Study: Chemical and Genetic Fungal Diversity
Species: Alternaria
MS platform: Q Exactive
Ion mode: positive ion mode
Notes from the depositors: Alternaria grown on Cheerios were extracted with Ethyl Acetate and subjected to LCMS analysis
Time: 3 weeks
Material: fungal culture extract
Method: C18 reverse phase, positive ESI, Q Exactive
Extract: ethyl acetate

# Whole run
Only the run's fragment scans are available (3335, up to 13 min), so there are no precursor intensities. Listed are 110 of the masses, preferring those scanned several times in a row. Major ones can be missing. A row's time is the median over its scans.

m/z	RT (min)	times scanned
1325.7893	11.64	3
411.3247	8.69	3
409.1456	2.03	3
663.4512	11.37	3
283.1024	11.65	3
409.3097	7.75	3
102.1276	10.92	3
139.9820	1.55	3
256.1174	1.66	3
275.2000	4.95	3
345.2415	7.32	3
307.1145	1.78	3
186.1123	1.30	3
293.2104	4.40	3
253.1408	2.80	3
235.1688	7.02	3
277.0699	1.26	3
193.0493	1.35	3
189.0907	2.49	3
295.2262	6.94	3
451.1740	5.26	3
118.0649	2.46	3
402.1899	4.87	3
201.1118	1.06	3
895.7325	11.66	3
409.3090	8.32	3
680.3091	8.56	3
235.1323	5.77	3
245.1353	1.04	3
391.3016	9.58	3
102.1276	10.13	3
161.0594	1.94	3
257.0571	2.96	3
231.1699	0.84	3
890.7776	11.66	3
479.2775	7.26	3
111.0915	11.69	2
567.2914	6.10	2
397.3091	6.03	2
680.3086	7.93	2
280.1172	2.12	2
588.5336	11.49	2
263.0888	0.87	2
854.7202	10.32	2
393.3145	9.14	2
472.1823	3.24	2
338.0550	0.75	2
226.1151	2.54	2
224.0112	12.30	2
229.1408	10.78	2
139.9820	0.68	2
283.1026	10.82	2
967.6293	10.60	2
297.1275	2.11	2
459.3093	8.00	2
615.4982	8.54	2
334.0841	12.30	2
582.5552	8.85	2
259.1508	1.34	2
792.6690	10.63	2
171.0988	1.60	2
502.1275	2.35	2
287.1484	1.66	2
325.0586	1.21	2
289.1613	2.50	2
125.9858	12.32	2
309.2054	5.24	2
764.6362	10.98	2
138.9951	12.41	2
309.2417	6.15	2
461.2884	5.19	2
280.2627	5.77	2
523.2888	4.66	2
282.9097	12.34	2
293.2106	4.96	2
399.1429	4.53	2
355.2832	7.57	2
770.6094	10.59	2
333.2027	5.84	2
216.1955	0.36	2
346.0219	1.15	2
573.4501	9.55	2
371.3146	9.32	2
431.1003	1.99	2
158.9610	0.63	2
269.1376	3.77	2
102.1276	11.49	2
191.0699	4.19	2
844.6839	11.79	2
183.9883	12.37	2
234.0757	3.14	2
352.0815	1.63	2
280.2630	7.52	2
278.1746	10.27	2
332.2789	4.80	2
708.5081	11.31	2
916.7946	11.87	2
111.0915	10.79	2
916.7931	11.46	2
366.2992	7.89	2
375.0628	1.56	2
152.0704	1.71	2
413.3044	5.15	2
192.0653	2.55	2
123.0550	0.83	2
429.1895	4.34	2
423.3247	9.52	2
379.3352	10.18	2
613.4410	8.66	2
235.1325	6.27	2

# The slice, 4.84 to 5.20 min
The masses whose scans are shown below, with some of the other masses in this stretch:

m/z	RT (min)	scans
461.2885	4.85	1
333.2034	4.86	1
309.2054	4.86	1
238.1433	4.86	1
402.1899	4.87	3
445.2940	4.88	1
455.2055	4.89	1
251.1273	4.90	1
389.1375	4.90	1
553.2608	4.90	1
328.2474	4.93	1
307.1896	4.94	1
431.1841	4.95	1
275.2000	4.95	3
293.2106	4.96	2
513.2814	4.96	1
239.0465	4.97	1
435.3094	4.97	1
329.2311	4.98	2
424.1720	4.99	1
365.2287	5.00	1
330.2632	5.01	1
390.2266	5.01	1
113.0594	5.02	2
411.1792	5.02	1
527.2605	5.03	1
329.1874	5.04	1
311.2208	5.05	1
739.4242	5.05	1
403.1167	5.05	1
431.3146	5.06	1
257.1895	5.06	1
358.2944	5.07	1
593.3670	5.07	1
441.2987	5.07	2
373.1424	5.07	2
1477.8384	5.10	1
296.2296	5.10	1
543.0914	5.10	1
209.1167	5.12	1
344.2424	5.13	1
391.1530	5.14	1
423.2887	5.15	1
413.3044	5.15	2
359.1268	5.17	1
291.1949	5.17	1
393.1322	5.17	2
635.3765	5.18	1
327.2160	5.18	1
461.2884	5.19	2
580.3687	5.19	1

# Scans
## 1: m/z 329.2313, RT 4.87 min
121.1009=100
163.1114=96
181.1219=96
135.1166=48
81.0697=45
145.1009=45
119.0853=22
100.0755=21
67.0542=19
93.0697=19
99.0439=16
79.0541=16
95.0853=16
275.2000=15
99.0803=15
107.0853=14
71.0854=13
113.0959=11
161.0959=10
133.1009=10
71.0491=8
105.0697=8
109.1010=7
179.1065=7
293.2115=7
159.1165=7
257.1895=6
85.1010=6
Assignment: C18H33O5+; most likely C18H32O5 as [M+H]+. No structure assigned. This scan alone may not settle the call. Confidence 0.78.
Peak assignments:
- m/z 67.0542 C5H7+
- m/z 71.0491 C4H7O+
- m/z 71.0854 C5H11+
- m/z 79.0541 C6H7+
- m/z 81.0697 C6H9+
- m/z 85.1010 C6H13+
- m/z 93.0697 C7H9+
- m/z 95.0853 C7H11+
- m/z 99.0439 C5H7O2+
- m/z 99.0803 C6H11O+
- m/z 105.0697 C8H9+
- m/z 107.0853 C8H11+
- m/z 109.1010 C8H13+
- m/z 113.0959 C7H13O+
- m/z 119.0853 C9H11+
- m/z 121.1009 C9H13+
- m/z 133.1009 C10H13+
- m/z 135.1166 C10H15+ loss of C8H18O5
- m/z 145.1009 C11H13+
- m/z 159.1165 C12H15+
- m/z 161.0959 C11H13O+
- m/z 163.1114 C11H15O+
- m/z 179.1065 C11H15O2+
- m/z 181.1219 C11H17O2+ loss of C7H16O3
- m/z 257.1895 C18H25O+
- m/z 275.2000 C18H27O2+ loss of 3 H2O
- m/z 293.2115 C18H29O3+ loss of 2 H2O

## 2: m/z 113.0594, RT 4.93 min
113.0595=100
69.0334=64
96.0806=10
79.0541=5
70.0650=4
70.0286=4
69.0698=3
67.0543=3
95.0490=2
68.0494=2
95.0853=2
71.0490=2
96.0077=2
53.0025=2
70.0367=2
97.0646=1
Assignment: [M+H-H2O]+ of C6H10O3; best candidate, uncertain: (Hydroxyethyl)methacrylate, C=C(C)C(=O)OCCO. Confidence 0.67.
Peak assignments:
- m/z 67.0543 C5H7+ loss of CH2O2
- m/z 69.0334 C4H5O+ loss of C2H4O
- m/z 69.0698 C5H9+ loss of CO2
- m/z 113.0595 C6H9O2+ precursor
Ranked candidates for C6H10O3 [M+H-H2O]+:
- (Hydroxyethyl)methacrylate, C=C(C)C(=O)OCCO (0.67)
- something else (0.33)

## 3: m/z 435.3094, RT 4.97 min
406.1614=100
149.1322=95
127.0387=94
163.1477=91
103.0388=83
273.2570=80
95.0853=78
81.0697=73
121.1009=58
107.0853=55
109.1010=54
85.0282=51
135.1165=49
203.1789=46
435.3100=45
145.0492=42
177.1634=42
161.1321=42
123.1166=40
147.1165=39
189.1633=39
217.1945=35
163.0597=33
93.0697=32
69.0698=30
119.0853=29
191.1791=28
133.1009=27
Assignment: Composition C26H43O5+; not identified further. Confidence 0.95. Likely class: Prenol lipids.
Peak assignments:
- m/z 69.0698 C5H9+
- m/z 81.0697 C6H9+
- m/z 85.0282 C4H5O2+
- m/z 93.0697 C7H9+
- m/z 95.0853 C7H11+
- m/z 103.0388 C4H7O3+
- m/z 107.0853 C8H11+
- m/z 109.1010 C8H13+
- m/z 119.0853 C9H11+
- m/z 121.1009 C9H13+
- m/z 123.1166 C9H15+
- m/z 127.0387 C6H7O3+
- m/z 133.1009 C10H13+
- m/z 135.1165 C10H15+
- m/z 145.0492 C6H9O4+
- m/z 147.1165 C11H15+
- m/z 149.1322 C11H17+
- m/z 161.1321 C12H17+
- m/z 163.0597 C6H11O5+
- m/z 163.1477 C12H19+
- m/z 177.1634 C13H21+
- m/z 189.1633 C14H21+
- m/z 191.1791 C14H23+
- m/z 203.1789 C15H23+
- m/z 217.1945 C16H25+
- m/z 273.2570 C20H33+ loss of C6H10O5
- m/z 435.3100 C26H43O5+ precursor

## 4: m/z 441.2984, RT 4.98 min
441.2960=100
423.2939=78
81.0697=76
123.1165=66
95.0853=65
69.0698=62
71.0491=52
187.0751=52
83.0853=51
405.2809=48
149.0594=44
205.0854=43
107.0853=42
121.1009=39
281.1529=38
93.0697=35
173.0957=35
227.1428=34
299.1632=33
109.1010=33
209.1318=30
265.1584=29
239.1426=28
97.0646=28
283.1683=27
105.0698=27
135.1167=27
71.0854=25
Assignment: Composition C28H41O4+; not identified further. Confidence 0.99.
Peak assignments:
- m/z 69.0698 C5H9+
- m/z 71.0491 C4H7O+
- m/z 71.0854 C5H11+
- m/z 81.0697 C6H9+
- m/z 83.0853 C6H11+
- m/z 93.0697 C7H9+
- m/z 95.0853 C7H11+
- m/z 97.0646 C6H9O+
- m/z 105.0698 C8H9+
- m/z 107.0853 C8H11+
- m/z 109.1010 C8H13+
- m/z 121.1009 C9H13+
- m/z 123.1165 C9H15+
- m/z 135.1167 C10H15+
- m/z 149.0594 C9H9O2+
- m/z 173.0957 C12H13O+
- m/z 187.0751 C12H11O2+
- m/z 205.0854 C12H13O3+
- m/z 209.1318 C16H17+
- m/z 227.1428 C16H19O+
- m/z 239.1426 C17H19O+
- m/z 265.1584 C19H21O+ loss of C9H20O3
- m/z 281.1529 C19H21O2+ loss of C9H20O2
- m/z 283.1683 C19H23O2+ loss of C9H18O2
- m/z 299.1632 C19H23O3+ loss of C9H18O
- m/z 441.2960 C28H41O4+ precursor

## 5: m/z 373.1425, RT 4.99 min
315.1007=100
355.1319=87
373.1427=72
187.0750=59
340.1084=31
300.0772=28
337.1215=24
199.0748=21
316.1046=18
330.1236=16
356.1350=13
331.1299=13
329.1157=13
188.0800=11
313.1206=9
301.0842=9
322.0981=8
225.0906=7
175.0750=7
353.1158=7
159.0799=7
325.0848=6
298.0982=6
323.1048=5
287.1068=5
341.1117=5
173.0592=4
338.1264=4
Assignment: Composition C24H21O4+; not identified further. Confidence 0.95.
Peak assignments:
- m/z 159.0799 C11H11O+
- m/z 173.0592 C11H9O2+
- m/z 175.0750 C11H11O2+ loss of C13H10O2
- m/z 187.0750 C12H11O2+ loss of C12H10O2
- m/z 199.0748 C13H11O2+ loss of C11H10O2
- m/z 225.0906 C15H13O2+ loss of C9H8O2
- m/z 287.1068 C20H15O2+ loss of C4H6O2
- m/z 300.0772 C20H12O3+•
- m/z 315.1007 C21H15O3+ loss of C3H6O
- m/z 325.0848 C22H13O3+
- m/z 329.1157 C22H17O3+ loss of C2H4O
- m/z 330.1236 C22H18O3+•
- m/z 337.1215 C24H17O2+ loss of 2 H2O
- m/z 340.1084 C23H16O3+•
- m/z 355.1319 C24H19O3+ loss of H2O
- m/z 373.1427 C24H21O4+ precursor

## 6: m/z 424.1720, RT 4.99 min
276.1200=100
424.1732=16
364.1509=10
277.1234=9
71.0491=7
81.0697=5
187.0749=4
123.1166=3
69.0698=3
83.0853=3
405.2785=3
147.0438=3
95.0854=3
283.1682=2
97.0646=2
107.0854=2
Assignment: Tentative composition C22H27NNaO6+. This scan alone may not settle the call. Confidence 0.79.
Peak assignments:
- m/z 71.0491 C4H7O+
- m/z 81.0697 C6H9+
- m/z 187.0749 C12H11O2+
- m/z 276.1200 C13H19NNaO4+ loss of C9H8O2
- m/z 364.1509 C20H23NNaO4+ loss of C2H4O2
- m/z 424.1732 C22H27NNaO6+ precursor

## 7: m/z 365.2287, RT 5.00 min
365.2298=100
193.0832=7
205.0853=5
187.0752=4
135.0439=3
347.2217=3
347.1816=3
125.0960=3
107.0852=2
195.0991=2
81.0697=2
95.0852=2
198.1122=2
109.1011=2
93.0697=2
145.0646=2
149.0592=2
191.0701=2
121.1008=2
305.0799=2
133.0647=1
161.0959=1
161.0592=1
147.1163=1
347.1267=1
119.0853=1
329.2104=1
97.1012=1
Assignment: C19H34NaO5+; most likely C19H34O5 as [M+Na]+. No structure assigned. Confidence 0.76.
Peak assignments:
- m/z 81.0697 C6H9+
- m/z 93.0697 C7H9+
- m/z 95.0852 C7H11+
- m/z 97.1012 C7H13+
- m/z 107.0852 C8H11+
- m/z 109.1011 C8H13+
- m/z 119.0853 C9H11+
- m/z 121.1008 C9H13+
- m/z 125.0960 C8H13O+
- m/z 133.0647 C9H9O+
- m/z 135.0439 C8H7O2+
- m/z 145.0646 C10H9O+
- m/z 147.1163 C11H15+
- m/z 149.0592 C9H9O2+
- m/z 161.0592 C10H9O2+
- m/z 161.0959 C11H13O+
- m/z 193.0832 C9H14NaO3+ loss of C10H20O2
- m/z 195.0991 C9H16NaO3+ loss of C10H18O2
- m/z 365.2298 C19H34NaO5+ precursor

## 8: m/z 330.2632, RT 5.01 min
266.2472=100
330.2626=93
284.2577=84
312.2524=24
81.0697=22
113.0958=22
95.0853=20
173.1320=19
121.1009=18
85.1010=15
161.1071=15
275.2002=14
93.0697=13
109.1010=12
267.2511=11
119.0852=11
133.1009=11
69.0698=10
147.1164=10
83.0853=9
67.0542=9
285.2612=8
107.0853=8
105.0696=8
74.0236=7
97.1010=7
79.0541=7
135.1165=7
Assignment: C18H36NO4+; most likely C18H35NO4 as [M+H]+. No structure assigned. Confidence 0.96.
Peak assignments:
- m/z 67.0542 C5H7+
- m/z 69.0698 C5H9+
- m/z 74.0236 C2H4NO2+
- m/z 79.0541 C6H7+
- m/z 81.0697 C6H9+
- m/z 83.0853 C6H11+
- m/z 85.1010 C6H13+
- m/z 93.0697 C7H9+
- m/z 95.0853 C7H11+
- m/z 97.1010 C7H13+
- m/z 105.0696 C8H9+
- m/z 107.0853 C8H11+
- m/z 109.1010 C8H13+
- m/z 113.0958 C7H13O+
- m/z 119.0852 C9H11+
- m/z 121.1009 C9H13+
- m/z 133.1009 C10H13+
- m/z 135.1165 C10H15+
- m/z 147.1164 C11H15+
- m/z 173.1320 C13H17+
- m/z 266.2472 C17H32NO+ loss of CH2O2 + H2O
- m/z 284.2577 C17H34NO2+ loss of CH2O2
- m/z 312.2524 C18H34NO3+ loss of H2O
- m/z 330.2626 C18H36NO4+ precursor
Ranked candidates for C18H35NO4 [M+H]+:
- 2-aminooctadecanedioic acid, NC(CCCCCCCCCCCCCCCC(=O)O)C(=O)O (0.19)
- something else (0.81)

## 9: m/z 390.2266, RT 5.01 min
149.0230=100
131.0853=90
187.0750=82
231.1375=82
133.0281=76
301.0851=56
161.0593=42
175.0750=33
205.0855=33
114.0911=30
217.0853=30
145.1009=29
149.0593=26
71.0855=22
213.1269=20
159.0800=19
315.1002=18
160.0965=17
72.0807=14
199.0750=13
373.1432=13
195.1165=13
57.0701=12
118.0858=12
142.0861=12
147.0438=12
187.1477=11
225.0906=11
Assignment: Composition C22H32NO5+; not identified further. Confidence 1.00. Likely class: Naphthofurans.
Peak assignments:
- m/z 57.0701 C4H9+
- m/z 71.0855 C5H11+
- m/z 72.0807 C4H10N+
- m/z 114.0911 C6H12NO+
- m/z 118.0858 C5H12NO2+
- m/z 131.0853 C10H11+
- m/z 133.0281 C8H5O2+
- m/z 142.0861 C7H12NO2+
- m/z 145.1009 C11H13+
- m/z 147.0438 C9H7O2+
- m/z 149.0230 C8H5O3+
- m/z 149.0593 C9H9O2+
- m/z 159.0800 C11H11O+
- m/z 160.0965 C7H14NO3+
- m/z 161.0593 C10H9O2+
- m/z 175.0750 C11H11O2+
- m/z 187.0750 C12H11O2+
- m/z 187.1477 C14H19+
- m/z 195.1165 C15H15+ loss of C7H17NO5
- m/z 199.0750 C13H11O2+ loss of C9H21NO3
- m/z 205.0855 C12H13O3+ loss of C10H19NO2
- m/z 213.1269 C15H17O+ loss of C7H15NO4
- m/z 217.0853 C13H13O3+ loss of C9H19NO2
- m/z 231.1375 C15H19O2+ loss of C7H13NO3

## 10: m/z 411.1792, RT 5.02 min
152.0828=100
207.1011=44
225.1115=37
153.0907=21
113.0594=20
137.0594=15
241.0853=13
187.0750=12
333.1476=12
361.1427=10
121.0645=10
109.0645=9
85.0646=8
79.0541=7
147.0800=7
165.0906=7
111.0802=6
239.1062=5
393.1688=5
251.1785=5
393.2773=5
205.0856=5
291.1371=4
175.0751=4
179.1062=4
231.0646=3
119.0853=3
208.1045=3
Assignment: Composition C24H27O6+; not identified further. Confidence 0.98.
Peak assignments:
- m/z 79.0541 C6H7+
- m/z 85.0646 C5H9O+
- m/z 109.0645 C7H9O+
- m/z 111.0802 C7H11O+
- m/z 113.0594 C6H9O2+
- m/z 121.0645 C8H9O+
- m/z 137.0594 C8H9O2+
- m/z 147.0800 C10H11O+
- m/z 152.0828 C9H12O2+•
- m/z 153.0907 C9H13O2+
- m/z 165.0906 C10H13O2+
- m/z 187.0750 C12H11O2+
- m/z 205.0856 C12H13O3+
- m/z 207.1011 C12H15O3+
- m/z 225.1115 C12H17O4+ loss of C12H10O2
- m/z 239.1062 C16H15O2+ loss of C8H12O4
- m/z 241.0853 C15H13O3+ loss of C9H14O3
- m/z 251.1785 C19H23+ loss of C5H4O6
- m/z 291.1371 C20H19O2+ loss of C4H8O4
- m/z 333.1476 C22H21O3+ loss of C2H6O3
- m/z 361.1427 C23H21O4+
- m/z 393.1688 C24H25O5+ loss of H2O

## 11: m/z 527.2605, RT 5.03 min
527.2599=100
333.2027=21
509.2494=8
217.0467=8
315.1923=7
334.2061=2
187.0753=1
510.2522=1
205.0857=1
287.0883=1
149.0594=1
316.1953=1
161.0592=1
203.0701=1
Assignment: C28H40NaO8+; most likely C28H40O8 as [M+Na]+. No structure assigned. Confidence 0.97.
Peak assignments:
- m/z 187.0753 C12H11O2+
- m/z 205.0857 C12H13O3+
- m/z 217.0467 C10H10NaO4+
- m/z 287.0883 C14H16NaO5+
- m/z 315.1923 C18H28NaO3+
- m/z 333.2027 C18H30NaO4+ loss of C10H10O4
- m/z 509.2494 C28H38NaO7+ loss of H2O
- m/z 527.2599 C28H40NaO8+ precursor

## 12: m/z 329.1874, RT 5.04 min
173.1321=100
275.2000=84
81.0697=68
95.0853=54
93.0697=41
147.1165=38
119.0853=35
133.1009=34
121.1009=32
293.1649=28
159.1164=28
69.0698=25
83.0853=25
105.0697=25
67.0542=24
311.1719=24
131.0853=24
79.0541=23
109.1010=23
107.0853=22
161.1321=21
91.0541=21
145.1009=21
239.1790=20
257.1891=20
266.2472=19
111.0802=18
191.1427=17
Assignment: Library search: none. Formula: undetermined. Small ions: 173.1321 C13H17+, 161.1321 C12H17+, 159.1164 C12H15+, 147.1165 C11H15+, 145.1009 C11H13+, 133.1009 C10H13+, 131.0853 C10H11+, 121.1009 C9H13+, 119.0853 C9H11+, 111.0802 C7H11O+, 109.1010 C8H13+, 107.0853 C8H11+, 105.0697 C8H9+, 95.0853 C7H11+, 93.0697 C7H9+, 91.0541 C7H7+, 83.0853 C6H11+, 81.0697 C6H9+, 79.0541 C6H7+, 69.0698 C5H9+, 67.0542 C5H7+.

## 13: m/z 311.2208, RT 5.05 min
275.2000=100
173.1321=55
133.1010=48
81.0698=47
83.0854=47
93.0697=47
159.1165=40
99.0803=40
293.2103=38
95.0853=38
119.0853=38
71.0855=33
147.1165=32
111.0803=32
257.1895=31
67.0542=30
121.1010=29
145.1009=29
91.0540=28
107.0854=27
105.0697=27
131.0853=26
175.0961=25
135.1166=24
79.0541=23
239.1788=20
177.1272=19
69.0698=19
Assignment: Composition C18H31O4+; not identified further. Confidence 1.00. Likely class: Fatty Acyls.
Peak assignments:
- m/z 67.0542 C5H7+
- m/z 69.0698 C5H9+
- m/z 71.0855 C5H11+
- m/z 79.0541 C6H7+
- m/z 81.0698 C6H9+
- m/z 83.0854 C6H11+
- m/z 91.0540 C7H7+
- m/z 93.0697 C7H9+
- m/z 95.0853 C7H11+
- m/z 99.0803 C6H11O+
- m/z 105.0697 C8H9+
- m/z 107.0854 C8H11+
- m/z 111.0803 C7H11O+
- m/z 119.0853 C9H11+ loss of C9H20O4
- m/z 121.1010 C9H13+ loss of C9H18O4
- m/z 131.0853 C10H11+
- m/z 133.1010 C10H13+ loss of C8H18O4
- m/z 135.1166 C10H15+ loss of C8H16O4
- m/z 145.1009 C11H13+
- m/z 147.1165 C11H15+ loss of C7H16O4
- m/z 159.1165 C12H15+
- m/z 175.0961 C8H15O4+ loss of C10H16
- m/z 177.1272 C12H17O+ loss of C6H14O3
- m/z 239.1788 C18H23+
- m/z 257.1895 C18H25O+ loss of 3 H2O
- m/z 275.2000 C18H27O2+ loss of 2 H2O
- m/z 293.2103 C18H29O3+ loss of H2O

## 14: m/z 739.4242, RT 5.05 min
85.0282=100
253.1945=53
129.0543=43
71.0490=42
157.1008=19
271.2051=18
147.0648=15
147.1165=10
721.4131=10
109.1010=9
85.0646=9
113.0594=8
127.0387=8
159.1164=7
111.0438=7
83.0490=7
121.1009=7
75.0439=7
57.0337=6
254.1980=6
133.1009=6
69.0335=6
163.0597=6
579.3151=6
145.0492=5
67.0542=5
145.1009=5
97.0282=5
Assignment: Tentatively CC1OC(OC2C(OC3CCC4(C)C(=CCC5C4CCC4(C)C5CC5OC6(CCC(CO)CO6)C(C)C54)C3)OC(CO)C(O)C2O)C(O)C(O)C1O or a related isomer (C39H62O13, [M+H]+). Confidence 0.52. Likely class: Steroids and steroid derivatives.
Peak assignments:
- m/z 57.0337 C3H5O+
- m/z 67.0542 C5H7+
- m/z 69.0335 C4H5O+
- m/z 71.0490 C4H7O+
- m/z 75.0439 C3H7O2+
- m/z 83.0490 C5H7O+
- m/z 85.0282 C4H5O2+
- m/z 85.0646 C5H9O+
- m/z 97.0282 C5H5O2+
- m/z 109.1010 C8H13+
- m/z 111.0438 C6H7O2+
- m/z 113.0594 C6H9O2+
- m/z 121.1009 C9H13+
- m/z 127.0387 C6H7O3+
- m/z 129.0543 C6H9O3+
- m/z 133.1009 C10H13+
- m/z 145.0492 C6H9O4+
- m/z 145.1009 C11H13+
- m/z 147.0648 C6H11O4+
- m/z 147.1165 C11H15+
- m/z 157.1008 C12H13+
- m/z 159.1164 C12H15+
- m/z 163.0597 C6H11O5+
- m/z 253.1945 C19H25+
- m/z 271.2051 C19H27O+
- m/z 579.3151 C31H47O10+ loss of C8H16O3
- m/z 721.4131 C39H61O12+ loss of H2O

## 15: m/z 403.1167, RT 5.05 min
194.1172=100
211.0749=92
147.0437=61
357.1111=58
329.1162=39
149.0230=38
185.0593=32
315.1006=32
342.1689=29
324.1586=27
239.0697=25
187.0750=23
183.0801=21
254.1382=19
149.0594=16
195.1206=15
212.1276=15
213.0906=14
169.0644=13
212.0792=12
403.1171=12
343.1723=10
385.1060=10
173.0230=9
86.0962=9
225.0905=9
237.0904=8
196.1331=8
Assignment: Tentative composition C24H19O6+. Confidence 0.82.
Peak assignments:
- m/z 147.0437 C9H7O2+
- m/z 149.0230 C8H5O3+
- m/z 149.0594 C9H9O2+
- m/z 169.0644 C12H9O+
- m/z 183.0801 C13H11O+
- m/z 185.0593 C12H9O2+
- m/z 187.0750 C12H11O2+
- m/z 211.0749 C14H11O2+ loss of C10H8O4
- m/z 213.0906 C14H13O2+ loss of C10H6O4
- m/z 225.0905 C15H13O2+ loss of C9H6O4
- m/z 237.0904 C16H13O2+ loss of C8H6O4
- m/z 239.0697 C15H11O3+ loss of C9H8O3
- m/z 315.1006 C21H15O3+ loss of C3H4O3
- m/z 329.1162 C22H17O3+ loss of C2H2O3
- m/z 357.1111 C23H17O4+ loss of CH2O2
- m/z 385.1060 C24H17O5+ loss of H2O
- m/z 403.1171 C24H19O6+ precursor

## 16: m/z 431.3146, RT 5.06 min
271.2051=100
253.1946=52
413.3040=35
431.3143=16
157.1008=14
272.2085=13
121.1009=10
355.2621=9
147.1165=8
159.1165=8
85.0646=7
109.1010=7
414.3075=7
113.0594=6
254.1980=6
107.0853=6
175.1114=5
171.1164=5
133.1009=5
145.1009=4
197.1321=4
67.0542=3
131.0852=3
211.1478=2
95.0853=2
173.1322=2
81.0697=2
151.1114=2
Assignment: Level 3: related to the [M+H]+ ion of diosgenin, CC1CCC2(OC1)OC1CC3C4CC=C5CC(O)CCC5(C)C4CCC3(C)C1C2C, with +O (+15.9949 Da). Likely C27H42O4, observed as [M+H]+. Suggests an extra oxygen (hydroxylated or oxidized form). The link is tentative.
Peak assignments:
- m/z 81.0697 C6H9+
- m/z 95.0853 C7H11+
- m/z 107.0853 C8H11+
- m/z 109.1010 C8H13+
- m/z 121.1009 C9H13+
- m/z 131.0852 C10H11+
- m/z 133.1009 C10H13+
- m/z 145.1009 C11H13+
- m/z 147.1165 C11H15+
- m/z 151.1114 C10H15O+
- m/z 157.1008 C12H13+
- m/z 159.1165 C12H15+
- m/z 171.1164 C13H15+
- m/z 173.1322 C13H17+
- m/z 175.1114 C12H15O+
- m/z 197.1321 C15H17+
- m/z 211.1478 C16H19+
- m/z 253.1946 C19H25+ loss of C8H18O4
- m/z 271.2051 C19H27O+ loss of C8H16O3
- m/z 431.3143 C27H43O4+ precursor

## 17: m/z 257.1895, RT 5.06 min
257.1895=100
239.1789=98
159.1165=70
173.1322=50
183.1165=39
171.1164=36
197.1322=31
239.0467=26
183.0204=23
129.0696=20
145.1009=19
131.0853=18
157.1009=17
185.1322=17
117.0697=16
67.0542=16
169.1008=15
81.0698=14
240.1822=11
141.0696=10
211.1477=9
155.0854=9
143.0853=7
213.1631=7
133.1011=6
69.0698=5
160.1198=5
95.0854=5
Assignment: Composition C18H25O+; not identified further. Confidence 1.00.
Peak assignments:
- m/z 67.0542 C5H7+ loss of C13H18O
- m/z 69.0698 C5H9+ loss of C13H16O
- m/z 81.0698 C6H9+ loss of C12H16O
- m/z 95.0854 C7H11+ loss of C11H14O
- m/z 117.0697 C9H9+ loss of C9H16O
- m/z 129.0696 C10H9+ loss of C8H16O
- m/z 131.0853 C10H11+ loss of C8H14O
- m/z 133.1011 C10H13+ loss of C8H12O
- m/z 141.0696 C11H9+ loss of C7H16O
- m/z 143.0853 C11H11+ loss of C7H14O
- m/z 145.1009 C11H13+ loss of C7H12O
- m/z 155.0854 C12H11+ loss of C6H14O
- m/z 157.1009 C12H13+ loss of C6H12O
- m/z 159.1165 C12H15+ loss of C6H10O
- m/z 169.1008 C13H13+ loss of C5H12O
- m/z 171.1164 C13H15+ loss of C5H10O
- m/z 173.1322 C13H17+ loss of C5H8O
- m/z 183.1165 C14H15+ loss of C4H10O
- m/z 185.1322 C14H17+ loss of C4H8O
- m/z 197.1322 C15H17+ loss of C3H8O
- m/z 211.1477 C16H19+ loss of C2H6O
- m/z 213.1631 C16H21+ loss of C2H4O
- m/z 239.1789 C18H23+ loss of H2O
- m/z 257.1895 C18H25O+ precursor

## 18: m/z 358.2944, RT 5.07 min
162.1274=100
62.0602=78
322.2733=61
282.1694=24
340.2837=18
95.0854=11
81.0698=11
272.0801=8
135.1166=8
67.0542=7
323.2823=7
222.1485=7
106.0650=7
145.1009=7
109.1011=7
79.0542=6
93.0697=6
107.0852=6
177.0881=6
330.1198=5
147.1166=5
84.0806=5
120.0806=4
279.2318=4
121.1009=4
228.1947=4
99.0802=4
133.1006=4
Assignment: Composition C20H40NO4+; not identified further. Confidence 0.99.
Peak assignments:
- m/z 62.0602 C2H8NO+
- m/z 67.0542 C5H7+
- m/z 79.0542 C6H7+
- m/z 81.0698 C6H9+
- m/z 84.0806 C5H10N+
- m/z 93.0697 C7H9+
- m/z 95.0854 C7H11+
- m/z 106.0650 C7H8N+
- m/z 107.0852 C8H11+
- m/z 109.1011 C8H13+
- m/z 120.0806 C8H10N+
- m/z 121.1009 C9H13+
- m/z 135.1166 C10H15+
- m/z 145.1009 C11H13+
- m/z 147.1166 C11H15+
- m/z 162.1274 C11H16N+
- m/z 279.2318 C18H31O2+
- m/z 322.2733 C20H36NO2+ loss of 2 H2O
- m/z 340.2837 C20H38NO3+ loss of H2O

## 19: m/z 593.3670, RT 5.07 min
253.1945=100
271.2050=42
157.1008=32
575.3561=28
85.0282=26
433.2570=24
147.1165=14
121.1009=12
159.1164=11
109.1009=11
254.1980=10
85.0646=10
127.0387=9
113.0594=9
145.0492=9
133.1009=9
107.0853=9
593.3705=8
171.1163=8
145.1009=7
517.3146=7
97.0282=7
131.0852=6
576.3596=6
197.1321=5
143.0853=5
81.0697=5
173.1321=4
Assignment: Composition C33H53O9+; not identified further. Confidence 1.00. Likely class: Steroids and steroid derivatives.
Peak assignments:
- m/z 81.0697 C6H9+
- m/z 85.0282 C4H5O2+
- m/z 85.0646 C5H9O+
- m/z 97.0282 C5H5O2+
- m/z 107.0853 C8H11+
- m/z 109.1009 C8H13+
- m/z 113.0594 C6H9O2+
- m/z 121.1009 C9H13+
- m/z 127.0387 C6H7O3+
- m/z 131.0852 C10H11+
- m/z 133.1009 C10H13+
- m/z 143.0853 C11H11+
- m/z 145.0492 C6H9O4+
- m/z 145.1009 C11H13+
- m/z 147.1165 C11H15+
- m/z 157.1008 C12H13+
- m/z 159.1164 C12H15+
- m/z 171.1163 C13H15+
- m/z 173.1321 C13H17+
- m/z 197.1321 C15H17+
- m/z 253.1945 C19H25+
- m/z 271.2050 C19H27O+
- m/z 433.2570 C25H37O6+ loss of C8H16O3
- m/z 517.3146 C30H45O7+ loss of C3H8O2
- m/z 575.3561 C33H51O8+ loss of H2O
- m/z 593.3705 C33H53O9+ precursor

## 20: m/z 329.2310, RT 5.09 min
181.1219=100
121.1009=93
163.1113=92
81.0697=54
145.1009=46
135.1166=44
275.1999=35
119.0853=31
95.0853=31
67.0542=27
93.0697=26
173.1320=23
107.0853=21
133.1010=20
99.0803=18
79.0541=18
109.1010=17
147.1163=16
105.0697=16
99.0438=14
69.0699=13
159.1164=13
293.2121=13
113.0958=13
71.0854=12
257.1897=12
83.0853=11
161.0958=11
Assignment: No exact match. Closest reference: FA 18:1;O2 ([M+H]+ 315.2530), shifted by +13.9793 (+O -H2). So [M+H]+ of C18H32O5. The formula is firmer than the structure.
Peak assignments:
- m/z 67.0542 C5H7+
- m/z 69.0699 C5H9+
- m/z 71.0854 C5H11+
- m/z 79.0541 C6H7+
- m/z 81.0697 C6H9+
- m/z 83.0853 C6H11+
- m/z 93.0697 C7H9+
- m/z 95.0853 C7H11+
- m/z 99.0438 C5H7O2+
- m/z 99.0803 C6H11O+
- m/z 107.0853 C8H11+
- m/z 109.1010 C8H13+
- m/z 113.0958 C7H13O+
- m/z 119.0853 C9H11+
- m/z 121.1009 C9H13+
- m/z 133.1010 C10H13+
- m/z 135.1166 C10H15+ loss of C8H18O5
- m/z 145.1009 C11H13+
- m/z 147.1163 C11H15+
- m/z 161.0958 C11H13O+
- m/z 163.1113 C11H15O+
- m/z 173.1320 C13H17+
- m/z 181.1219 C11H17O2+ loss of C7H16O3
- m/z 257.1897 C18H25O+
- m/z 275.1999 C18H27O2+ loss of 3 H2O

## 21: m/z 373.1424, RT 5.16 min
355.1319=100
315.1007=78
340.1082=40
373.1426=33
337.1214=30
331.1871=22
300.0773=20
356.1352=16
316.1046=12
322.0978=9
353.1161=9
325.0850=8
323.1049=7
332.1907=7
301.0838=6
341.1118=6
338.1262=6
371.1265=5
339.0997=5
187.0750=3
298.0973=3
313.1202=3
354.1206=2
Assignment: Composition C24H21O4+; not identified further. Confidence 0.95.
Peak assignments:
- m/z 300.0773 C20H12O3+•
- m/z 315.1007 C21H15O3+ loss of C3H6O
- m/z 325.0850 C22H13O3+
- m/z 337.1214 C24H17O2+ loss of 2 H2O
- m/z 340.1082 C23H16O3+•
- m/z 355.1319 C24H19O3+ loss of H2O
- m/z 373.1426 C24H21O4+ precursor

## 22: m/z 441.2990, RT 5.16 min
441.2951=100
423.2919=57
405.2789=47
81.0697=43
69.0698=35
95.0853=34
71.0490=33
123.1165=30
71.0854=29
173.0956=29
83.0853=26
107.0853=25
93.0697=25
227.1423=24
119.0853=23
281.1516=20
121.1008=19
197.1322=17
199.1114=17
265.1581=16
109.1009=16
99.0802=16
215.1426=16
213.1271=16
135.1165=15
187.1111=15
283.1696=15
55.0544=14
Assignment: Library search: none. Formula: undetermined. Neutral losses: 2 H2O to 405.2789. Small ions: 135.1165 C10H15+, 123.1165 C9H15+, 121.1008 C9H13+, 119.0853 C9H11+, 109.1009 C8H13+, 107.0853 C8H11+, 99.0802 C6H11O+, 95.0853 C7H11+, 93.0697 C7H9+, 83.0853 C6H11+, 81.0697 C6H9+, 71.0854 C5H11+, 71.0490 C4H7O+, 69.0698 C5H9+, 55.0544 C4H7+.

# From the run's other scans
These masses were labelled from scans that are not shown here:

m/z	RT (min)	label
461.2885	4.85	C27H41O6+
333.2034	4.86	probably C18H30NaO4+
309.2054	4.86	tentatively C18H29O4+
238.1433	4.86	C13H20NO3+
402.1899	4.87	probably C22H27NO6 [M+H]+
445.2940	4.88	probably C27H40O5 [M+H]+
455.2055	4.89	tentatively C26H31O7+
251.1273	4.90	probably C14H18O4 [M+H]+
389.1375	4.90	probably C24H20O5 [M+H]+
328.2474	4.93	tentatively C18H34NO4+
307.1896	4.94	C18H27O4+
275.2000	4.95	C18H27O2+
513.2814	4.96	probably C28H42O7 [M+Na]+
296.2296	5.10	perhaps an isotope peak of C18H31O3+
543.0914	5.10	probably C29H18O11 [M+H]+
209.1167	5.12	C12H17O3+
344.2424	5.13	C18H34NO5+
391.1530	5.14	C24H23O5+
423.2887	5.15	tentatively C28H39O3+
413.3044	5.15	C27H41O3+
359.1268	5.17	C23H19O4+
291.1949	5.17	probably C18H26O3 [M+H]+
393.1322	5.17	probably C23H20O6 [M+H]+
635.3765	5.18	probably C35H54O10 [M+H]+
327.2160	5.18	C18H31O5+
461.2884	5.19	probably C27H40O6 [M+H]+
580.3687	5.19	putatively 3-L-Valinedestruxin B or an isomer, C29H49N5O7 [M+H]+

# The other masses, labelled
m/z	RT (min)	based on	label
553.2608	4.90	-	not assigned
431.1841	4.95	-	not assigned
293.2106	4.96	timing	probably [M+H-2H2O]+ of the molecule that gives 329.2311 (C18H32O5)
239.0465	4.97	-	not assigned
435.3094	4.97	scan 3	C26H43O5+
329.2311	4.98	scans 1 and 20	probably C18H32O5 [M+H]+
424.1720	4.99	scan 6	tentatively C22H27NNaO6+
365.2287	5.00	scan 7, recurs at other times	probably C19H34O5 [M+Na]+ (perhaps background, or a peak's tail)
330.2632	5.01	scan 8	probably C18H35NO4 [M+H]+
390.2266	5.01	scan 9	C22H32NO5+
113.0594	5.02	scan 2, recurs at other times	tentatively (Hydroxyethyl)methacrylate, C6H10O3 [M+H-H2O]+, usually a lab contaminant (perhaps background, or a peak's tail)
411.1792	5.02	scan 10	C24H27O6+
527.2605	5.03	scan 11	probably C28H40O8 [M+Na]+
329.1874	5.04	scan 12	not assigned
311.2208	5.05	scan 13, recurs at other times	C18H31O4+ (perhaps background, or a peak's tail)
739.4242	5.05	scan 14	tentatively CC1OC(OC2C(OC3CCC4(C)C(=CCC5C4CCC4(C)C5CC5OC6(CCC(CO)CO6)C(C)C54)C3)OC(CO)C(O)C2O)C(O)C(O)C1O or an isomer, C39H62O13 [M+H]+
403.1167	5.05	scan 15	tentatively C24H19O6+
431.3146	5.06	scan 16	probably C27H42O4 [M+H]+
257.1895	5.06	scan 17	C18H25O+
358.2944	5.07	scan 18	C20H40NO4+
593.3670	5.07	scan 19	C33H53O9+
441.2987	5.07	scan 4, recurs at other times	C28H41O4+ (perhaps background, or a peak's tail)
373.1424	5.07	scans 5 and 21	C24H21O4+
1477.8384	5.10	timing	probably [2M+H]+ of the molecule that gives 739.4242 (C39H62O13)

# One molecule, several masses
- At 4.98 min, 2 masses probably come from one molecule, C18H32O5: 329.2311 [M+H]+ and 293.2106 [M+H-2H2O]+.
- At 5.05 min, 2 masses probably come from one molecule, tentatively CC1OC(OC2C(OC3CCC4(C)C(=CCC5C4CCC4(C)C5CC5OC6(CCC(CO)CO6)C(C)C54)C3)OC(CO)C(O)C2O)C(O)C(O)C1O or an isomer (C39H62O13): 739.4242 [M+H]+ and 1477.8384 [2M+H]+.